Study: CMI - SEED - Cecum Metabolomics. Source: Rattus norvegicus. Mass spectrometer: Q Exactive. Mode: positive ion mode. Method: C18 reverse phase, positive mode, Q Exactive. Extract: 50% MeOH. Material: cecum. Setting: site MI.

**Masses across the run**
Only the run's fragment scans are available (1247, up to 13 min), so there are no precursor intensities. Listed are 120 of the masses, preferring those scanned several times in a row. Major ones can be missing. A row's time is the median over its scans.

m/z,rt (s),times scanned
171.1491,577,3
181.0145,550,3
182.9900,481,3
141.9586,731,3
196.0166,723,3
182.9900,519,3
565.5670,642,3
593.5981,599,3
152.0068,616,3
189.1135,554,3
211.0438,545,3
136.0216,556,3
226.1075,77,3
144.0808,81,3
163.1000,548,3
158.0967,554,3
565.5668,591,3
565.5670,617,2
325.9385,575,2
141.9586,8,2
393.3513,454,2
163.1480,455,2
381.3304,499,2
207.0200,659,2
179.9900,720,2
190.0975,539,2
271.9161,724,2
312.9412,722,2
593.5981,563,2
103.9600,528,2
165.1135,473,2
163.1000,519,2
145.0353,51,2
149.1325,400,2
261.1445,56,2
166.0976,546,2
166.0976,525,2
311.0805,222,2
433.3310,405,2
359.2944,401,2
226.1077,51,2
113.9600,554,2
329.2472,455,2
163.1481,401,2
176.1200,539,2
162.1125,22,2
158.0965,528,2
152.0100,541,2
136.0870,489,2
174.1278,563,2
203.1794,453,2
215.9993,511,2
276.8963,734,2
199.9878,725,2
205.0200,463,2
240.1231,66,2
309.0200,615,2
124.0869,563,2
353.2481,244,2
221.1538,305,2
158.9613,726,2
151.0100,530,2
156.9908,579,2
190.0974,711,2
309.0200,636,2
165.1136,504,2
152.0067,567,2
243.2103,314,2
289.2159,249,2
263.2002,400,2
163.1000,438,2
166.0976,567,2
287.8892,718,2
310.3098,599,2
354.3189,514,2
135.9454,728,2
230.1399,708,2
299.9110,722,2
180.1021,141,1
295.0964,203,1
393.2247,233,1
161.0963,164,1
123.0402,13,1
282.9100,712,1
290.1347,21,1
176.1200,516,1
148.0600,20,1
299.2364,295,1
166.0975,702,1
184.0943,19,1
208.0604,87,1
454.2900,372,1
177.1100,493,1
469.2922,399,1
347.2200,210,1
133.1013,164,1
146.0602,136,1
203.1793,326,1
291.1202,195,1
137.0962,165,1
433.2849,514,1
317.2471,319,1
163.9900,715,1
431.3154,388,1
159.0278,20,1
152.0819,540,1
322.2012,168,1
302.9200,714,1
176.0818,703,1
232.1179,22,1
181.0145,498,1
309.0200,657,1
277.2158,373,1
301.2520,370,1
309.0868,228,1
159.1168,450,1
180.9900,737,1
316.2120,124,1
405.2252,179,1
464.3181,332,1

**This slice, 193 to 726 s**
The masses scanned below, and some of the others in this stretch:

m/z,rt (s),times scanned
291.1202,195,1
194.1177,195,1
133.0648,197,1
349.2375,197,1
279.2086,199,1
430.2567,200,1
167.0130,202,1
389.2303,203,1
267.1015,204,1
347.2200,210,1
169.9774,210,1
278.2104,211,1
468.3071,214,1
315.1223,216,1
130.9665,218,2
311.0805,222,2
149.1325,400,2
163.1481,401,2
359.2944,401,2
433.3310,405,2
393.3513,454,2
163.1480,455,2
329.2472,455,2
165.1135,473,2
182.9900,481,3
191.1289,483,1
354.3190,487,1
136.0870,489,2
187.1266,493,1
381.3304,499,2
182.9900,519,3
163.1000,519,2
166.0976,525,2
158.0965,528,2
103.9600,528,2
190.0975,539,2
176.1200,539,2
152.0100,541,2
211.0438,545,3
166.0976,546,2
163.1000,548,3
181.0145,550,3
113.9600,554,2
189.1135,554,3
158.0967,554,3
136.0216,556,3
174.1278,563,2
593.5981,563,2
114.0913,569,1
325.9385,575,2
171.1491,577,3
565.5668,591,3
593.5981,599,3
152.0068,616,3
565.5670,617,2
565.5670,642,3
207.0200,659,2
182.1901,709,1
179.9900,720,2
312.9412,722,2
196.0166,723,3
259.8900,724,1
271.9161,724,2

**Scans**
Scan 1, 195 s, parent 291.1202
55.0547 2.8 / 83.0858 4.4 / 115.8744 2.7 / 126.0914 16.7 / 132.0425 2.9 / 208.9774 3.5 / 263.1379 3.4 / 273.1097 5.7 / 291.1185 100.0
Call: Losses from the precursor: H2O to 273.1097. Fragments with one fitting formula: 126.0914 C7H12NO+, 83.0858 C6H11+, 55.0547 C4H7+. Formula: undetermined. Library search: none.

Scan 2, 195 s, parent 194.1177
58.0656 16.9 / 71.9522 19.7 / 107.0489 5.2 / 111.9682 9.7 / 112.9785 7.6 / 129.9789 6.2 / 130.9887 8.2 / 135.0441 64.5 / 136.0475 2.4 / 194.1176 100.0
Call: Ion C11H16NO2+, likely [M]+ of C11H16NO2; structure open. Confidence 0.81.
Annotated peaks: 58.0656 = C3H8N+; 107.0489 = C7H7O+ (loss of C4H9NO); 135.0441 = C8H7O2+ (loss of C3H9N); 194.1176 = C11H16NO2+ precursor
Structure candidates for C11H16NO2 [M]+, most likely first: (4-carboxyphenyl)methyl-trimethylazanium, C[N+](C)(C)Cc1ccc(C(=O)O)cc1, p=0.48; (3-carboxyphenyl)methyl-trimethylazanium, C[N+](C)(C)Cc1cccc(C(=O)O)c1, p=0.03; not listed, p=0.49

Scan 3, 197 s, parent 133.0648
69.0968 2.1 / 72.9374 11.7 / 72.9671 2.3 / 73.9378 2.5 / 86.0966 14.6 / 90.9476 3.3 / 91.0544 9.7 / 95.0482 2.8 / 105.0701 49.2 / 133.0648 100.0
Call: Losses from the precursor: CO to 105.0701, C2H2O to 91.0544. Fragments with one fitting formula: 105.0701 C8H9+, 91.0544 C7H7+, 86.0966 C5H12N+. Formula: undetermined. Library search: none.

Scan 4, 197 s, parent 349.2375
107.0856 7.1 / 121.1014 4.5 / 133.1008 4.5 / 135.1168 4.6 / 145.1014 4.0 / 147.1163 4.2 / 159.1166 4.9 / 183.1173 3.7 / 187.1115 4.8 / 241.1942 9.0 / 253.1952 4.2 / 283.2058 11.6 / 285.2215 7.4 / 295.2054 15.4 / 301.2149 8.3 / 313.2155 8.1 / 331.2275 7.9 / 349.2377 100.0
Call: Tentatively Alfadolone, CC12CC(=O)C3C(CCC4CC(O)CCC43C)C1CCC2C(=O)CO (C21H32O4, [M+H]+). Confidence 0.61.
Annotated peaks: 107.0856 = C8H11+; 121.1014 = C9H13+; 133.1008 = C10H13+; 135.1168 = C10H15+; 145.1014 = C11H13+; 147.1163 = C11H15+; 159.1166 = C12H15+; 183.1173 = C14H15+; 187.1115 = C13H15O+; 241.1942 = C18H25+; 253.1952 = C19H25+; 283.2058 = C20H27O+; 285.2215 = C20H29O+ (loss of CH2O2 + H2O); 295.2054 = C21H27O+ (loss of 3 H2O); 313.2155 = C21H29O2+ (loss of 2 H2O); 331.2275 = C21H31O3+ (loss of H2O); 349.2377 = C21H33O4+ precursor
Structure candidates for C21H32O4 [M+H]+, most likely first: Alfadolone, CC12CC(=O)C3C(CCC4CC(O)CCC43C)C1CCC2C(=O)CO, p=0.61; CC(=O)C1(O)CCC2C3CCC4CC(O)CCC4(C)C3C(=O)CC21C, p=0.07; CC12CCCCC1CCC1C2C2CC3(C(O)O2)C(C(=O)CO)CCC13, p=0.05; CC12CCC(O)CC1CCC1C2C(=O)CC2(C)C1CCC(=O)C2(C)O, p=0.04; not listed, p=0.23

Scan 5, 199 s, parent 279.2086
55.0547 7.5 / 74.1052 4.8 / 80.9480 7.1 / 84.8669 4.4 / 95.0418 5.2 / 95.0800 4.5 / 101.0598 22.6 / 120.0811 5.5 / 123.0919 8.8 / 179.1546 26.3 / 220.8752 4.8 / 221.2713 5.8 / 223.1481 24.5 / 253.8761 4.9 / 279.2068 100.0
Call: Fragments with one fitting formula: 123.0919 C7H11N2+, 120.0811 C8H10N+, 101.0598 C5H9O2+. Formula: undetermined. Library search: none.

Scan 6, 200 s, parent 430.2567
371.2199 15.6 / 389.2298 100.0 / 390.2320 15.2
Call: Tentative composition C23H37NNaO5+. Another ion of the same compound would help confirm this. Confidence 0.84.
Annotated peaks: 371.2199 = C21H32NaO4+ (loss of C2H5NO); 389.2298 = C21H34NaO5+ (loss of C2H3N)

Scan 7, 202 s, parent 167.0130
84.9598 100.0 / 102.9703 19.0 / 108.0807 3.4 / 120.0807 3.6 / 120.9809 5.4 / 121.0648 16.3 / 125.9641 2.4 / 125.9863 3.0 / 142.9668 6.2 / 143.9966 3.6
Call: Likely inorganic or metal-containing ion. Confidence 0.80.

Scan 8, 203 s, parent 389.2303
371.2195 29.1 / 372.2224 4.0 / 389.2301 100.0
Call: Tentatively Arbaprostil, CCCCCC(C)(O)C=CC1C(O)CC(=O)C1CC=CCCCC(=O)O (C21H34O5, [M+Na]+). Confidence 0.65. Class: Fatty Acyls.
Annotated peaks: 371.2195 = C21H32NaO4+ (loss of H2O); 389.2301 = C21H34NaO5+ precursor
Structure candidates for C21H34O5 [M+Na]+, most likely first: Arbaprostil, CCCCCC(C)(O)C=CC1C(O)CC(=O)C1CC=CCCCC(=O)O, p=0.65; Prostaglandin E2 methyl ester, CCCCCC(O)C=CC1C(O)CC(=O)C1CC=CCCCC(=O)OC, p=0.04; CCCCCC(O)C=CC1C(CCCCCCC(=O)O)=C(C=O)CC1O, p=0.03; not listed, p=0.28

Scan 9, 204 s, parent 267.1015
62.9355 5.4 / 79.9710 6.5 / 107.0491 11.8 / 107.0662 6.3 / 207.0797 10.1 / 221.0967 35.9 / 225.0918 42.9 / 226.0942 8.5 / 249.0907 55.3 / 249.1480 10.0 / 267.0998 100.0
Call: Losses from the precursor: H2O to 249.0907, C2H2O to 225.0918, CH2O2 to 221.0967, C2H4O2 to 207.0797. Fragments with one fitting formula: 107.0491 C7H7O+. Formula: undetermined. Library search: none.

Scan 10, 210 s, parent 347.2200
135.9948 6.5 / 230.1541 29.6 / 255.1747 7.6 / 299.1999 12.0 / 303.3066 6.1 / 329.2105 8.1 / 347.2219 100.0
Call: Tentative composition C21H31O4+.

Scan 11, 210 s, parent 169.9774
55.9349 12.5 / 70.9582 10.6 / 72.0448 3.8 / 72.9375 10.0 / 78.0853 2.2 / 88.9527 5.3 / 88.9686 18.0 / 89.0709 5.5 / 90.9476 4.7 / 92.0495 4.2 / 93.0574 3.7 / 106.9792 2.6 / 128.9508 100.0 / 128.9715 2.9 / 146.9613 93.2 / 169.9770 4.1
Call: Likely inorganic or metal-containing ion. Confidence 0.80.

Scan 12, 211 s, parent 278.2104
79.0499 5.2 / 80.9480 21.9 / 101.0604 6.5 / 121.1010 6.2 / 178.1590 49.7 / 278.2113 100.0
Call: Tentative composition C17H28NO2+. A better scan would help confirm this. Confidence 0.77.
Annotated peaks: 101.0604 = C5H9O2+; 121.1010 = C9H13+; 178.1590 = C12H20N+; 278.2113 = C17H28NO2+ precursor

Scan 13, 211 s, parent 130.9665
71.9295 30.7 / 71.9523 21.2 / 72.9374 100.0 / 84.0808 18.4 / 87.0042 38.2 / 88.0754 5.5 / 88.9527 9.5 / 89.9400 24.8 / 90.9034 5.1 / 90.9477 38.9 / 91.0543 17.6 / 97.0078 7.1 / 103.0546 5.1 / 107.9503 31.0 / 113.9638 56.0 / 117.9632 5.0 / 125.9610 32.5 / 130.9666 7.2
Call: Likely inorganic or metal-containing ion. Confidence 0.80.

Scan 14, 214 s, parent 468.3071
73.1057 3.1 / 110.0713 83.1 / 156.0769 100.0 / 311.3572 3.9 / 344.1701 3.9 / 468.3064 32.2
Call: Tentative composition C24H42N3O6+. Confidence 0.65.
Annotated peaks: 110.0713 = C5H8N3+; 156.0769 = C6H10N3O2+; 468.3064 = C24H42N3O6+ precursor

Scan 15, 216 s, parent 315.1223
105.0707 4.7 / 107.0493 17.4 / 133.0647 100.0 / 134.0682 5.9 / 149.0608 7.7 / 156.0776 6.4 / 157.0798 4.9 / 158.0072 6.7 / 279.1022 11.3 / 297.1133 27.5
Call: Ion C18H19O5+, likely [M+H]+ of C18H18O5; structure open. Confidence 0.96.
Annotated peaks: 105.0707 = C8H9+; 107.0493 = C7H7O+; 133.0647 = C9H9O+; 279.1022 = C18H15O3+ (loss of 2 H2O)
Structure candidates for C18H18O5 [M+H]+, most likely first: 5-Hydroxyenterolactone, O=C1OCC(Cc2cccc(O)c2)C1Cc1cc(O)cc(O)c1, p=0.26; 4'-Hydroxyenterolactone, O=C1OCC(Cc2ccc(O)c(O)c2)C1Cc1cccc(O)c1, p=0.10; 4-Hydroxyenterolactone, O=C1OCC(Cc2cccc(O)c2)C1Cc1ccc(O)c(O)c1, p=0.08; 6'-Hydroxyenterolactone, O=C1OCC(Cc2cc(O)ccc2O)C1Cc1cccc(O)c1, p=0.04; 6-Hydroxyenterolactone, O=C1OCC(Cc2cccc(O)c2)C1Cc1cc(O)ccc1O, p=0.04; not listed, p=0.48

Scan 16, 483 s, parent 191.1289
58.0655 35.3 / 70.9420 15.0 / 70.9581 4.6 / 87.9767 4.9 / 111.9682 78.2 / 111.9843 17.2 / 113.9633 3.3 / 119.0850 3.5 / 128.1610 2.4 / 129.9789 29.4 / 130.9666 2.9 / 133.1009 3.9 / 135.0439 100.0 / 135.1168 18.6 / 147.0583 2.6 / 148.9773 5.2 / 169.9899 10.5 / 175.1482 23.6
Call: Tentative composition C10H15N4+. Another ion of the same compound would help confirm this. Much of the strong signal is not assigned to this ion.

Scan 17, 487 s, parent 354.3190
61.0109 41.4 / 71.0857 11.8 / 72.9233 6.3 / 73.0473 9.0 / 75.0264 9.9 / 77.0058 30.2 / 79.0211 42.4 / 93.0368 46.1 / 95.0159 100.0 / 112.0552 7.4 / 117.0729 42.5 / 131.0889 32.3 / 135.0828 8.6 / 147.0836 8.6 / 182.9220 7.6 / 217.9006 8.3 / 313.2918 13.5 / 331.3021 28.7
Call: Fragments with one fitting formula: 71.0857 C5H11+. Formula: undetermined. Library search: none.

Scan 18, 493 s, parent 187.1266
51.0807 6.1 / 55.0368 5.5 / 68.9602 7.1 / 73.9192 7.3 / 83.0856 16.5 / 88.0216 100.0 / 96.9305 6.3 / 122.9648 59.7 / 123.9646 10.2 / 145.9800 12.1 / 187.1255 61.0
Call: Tentative composition C9H19N2S+. The call may need more than this one scan. Confidence 0.63.
Annotated peaks: 83.0856 = C6H11+; 88.0216 = C3H6NS+ (loss of C6H13N); 187.1255 = C9H19N2S+ precursor
Structure candidates for C9H18N2S [M+H]+, most likely first: 3-cyclohexyl-1,1-dimethylthiourea, CN(C)C(=S)NC1CCCCC1, p=0.33; not listed, p=0.67

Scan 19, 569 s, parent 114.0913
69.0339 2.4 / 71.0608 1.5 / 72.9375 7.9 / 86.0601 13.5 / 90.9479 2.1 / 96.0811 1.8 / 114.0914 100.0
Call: Tentative composition C6H12NO+. Confidence 0.84.
Annotated peaks: 69.0339 = C4H5O+ (loss of C2H7N); 86.0601 = C4H8NO+ (loss of C2H4); 96.0811 = C6H10N+ (loss of H2O); 114.0914 = C6H12NO+ precursor
Structure candidates for C6H11NO [M+H]+, most likely first: 1-Ethyl-2-pyrrolidinone, CCN1CCCC1=O, p=0.16; not listed, p=0.84

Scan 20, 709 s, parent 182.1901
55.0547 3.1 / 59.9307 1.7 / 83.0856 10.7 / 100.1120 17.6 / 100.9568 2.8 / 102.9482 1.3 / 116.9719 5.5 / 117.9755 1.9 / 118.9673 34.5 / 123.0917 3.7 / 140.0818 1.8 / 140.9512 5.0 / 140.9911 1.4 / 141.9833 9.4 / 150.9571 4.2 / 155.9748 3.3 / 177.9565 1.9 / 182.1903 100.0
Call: Composition C12H24N+; not identified further.

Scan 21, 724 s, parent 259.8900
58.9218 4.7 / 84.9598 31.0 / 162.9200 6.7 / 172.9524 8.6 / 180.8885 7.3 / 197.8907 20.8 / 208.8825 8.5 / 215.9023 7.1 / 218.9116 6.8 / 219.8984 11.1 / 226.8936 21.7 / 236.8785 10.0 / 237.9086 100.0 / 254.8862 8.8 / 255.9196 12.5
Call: Likely inorganic or metal-containing ion. Confidence 0.80.

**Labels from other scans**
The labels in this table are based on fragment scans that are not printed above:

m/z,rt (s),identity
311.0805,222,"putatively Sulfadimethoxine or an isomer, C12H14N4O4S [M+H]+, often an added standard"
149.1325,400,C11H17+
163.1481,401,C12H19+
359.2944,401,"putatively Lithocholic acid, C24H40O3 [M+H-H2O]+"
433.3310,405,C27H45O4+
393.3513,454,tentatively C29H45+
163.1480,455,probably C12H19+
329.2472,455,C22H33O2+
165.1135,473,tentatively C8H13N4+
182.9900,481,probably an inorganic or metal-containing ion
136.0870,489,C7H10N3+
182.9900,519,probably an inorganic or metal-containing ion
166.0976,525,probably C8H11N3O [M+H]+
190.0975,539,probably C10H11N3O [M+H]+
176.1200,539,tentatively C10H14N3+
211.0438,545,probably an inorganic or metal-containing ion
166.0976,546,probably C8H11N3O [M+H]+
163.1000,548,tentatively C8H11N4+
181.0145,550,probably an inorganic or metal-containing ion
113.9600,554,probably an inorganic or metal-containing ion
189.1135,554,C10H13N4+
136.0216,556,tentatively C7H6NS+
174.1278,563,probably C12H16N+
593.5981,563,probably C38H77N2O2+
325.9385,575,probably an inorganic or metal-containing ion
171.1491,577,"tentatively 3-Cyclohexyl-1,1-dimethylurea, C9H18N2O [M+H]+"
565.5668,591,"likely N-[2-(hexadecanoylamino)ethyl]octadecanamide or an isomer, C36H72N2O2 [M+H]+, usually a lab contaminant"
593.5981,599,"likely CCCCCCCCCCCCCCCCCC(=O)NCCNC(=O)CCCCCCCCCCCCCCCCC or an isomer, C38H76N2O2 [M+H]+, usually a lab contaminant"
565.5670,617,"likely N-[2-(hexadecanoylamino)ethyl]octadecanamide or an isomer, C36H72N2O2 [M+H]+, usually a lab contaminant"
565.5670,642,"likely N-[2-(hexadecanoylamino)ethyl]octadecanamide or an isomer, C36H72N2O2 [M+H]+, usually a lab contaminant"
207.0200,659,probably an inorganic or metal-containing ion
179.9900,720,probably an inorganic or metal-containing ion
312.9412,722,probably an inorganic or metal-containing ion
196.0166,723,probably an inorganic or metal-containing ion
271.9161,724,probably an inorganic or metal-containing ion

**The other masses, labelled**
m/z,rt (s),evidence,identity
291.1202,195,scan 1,not assigned
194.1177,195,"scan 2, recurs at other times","probably C11H16NO2 [M]+ (perhaps background, or a peak's tail)"
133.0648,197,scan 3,not assigned
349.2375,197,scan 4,"tentatively Alfadolone, C21H32O4 [M+H]+"
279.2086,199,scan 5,not assigned
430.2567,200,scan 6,tentatively C23H37NNaO5+
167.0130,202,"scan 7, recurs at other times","probably an inorganic or metal-containing ion (perhaps background, or a peak's tail)"
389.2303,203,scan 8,"tentatively Arbaprostil, C21H34O5 [M+Na]+"
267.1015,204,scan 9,not assigned
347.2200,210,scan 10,tentatively C21H31O4+
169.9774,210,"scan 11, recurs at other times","probably an inorganic or metal-containing ion (perhaps background, or a peak's tail)"
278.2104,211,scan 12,tentatively C17H28NO2+
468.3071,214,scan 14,tentatively C24H42N3O6+
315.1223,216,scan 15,probably C18H18O5 [M+H]+
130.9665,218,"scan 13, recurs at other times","probably an inorganic or metal-containing ion (perhaps background, or a peak's tail)"
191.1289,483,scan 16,tentatively C10H15N4+ (the spectrum may be mixed)
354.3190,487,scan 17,not assigned
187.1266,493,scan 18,tentatively C9H19N2S+
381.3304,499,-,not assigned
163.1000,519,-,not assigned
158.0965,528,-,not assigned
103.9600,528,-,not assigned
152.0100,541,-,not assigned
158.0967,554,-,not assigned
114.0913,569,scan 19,tentatively C6H12NO+
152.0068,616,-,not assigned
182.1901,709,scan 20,probably C12H24N+
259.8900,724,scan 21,probably an inorganic or metal-containing ion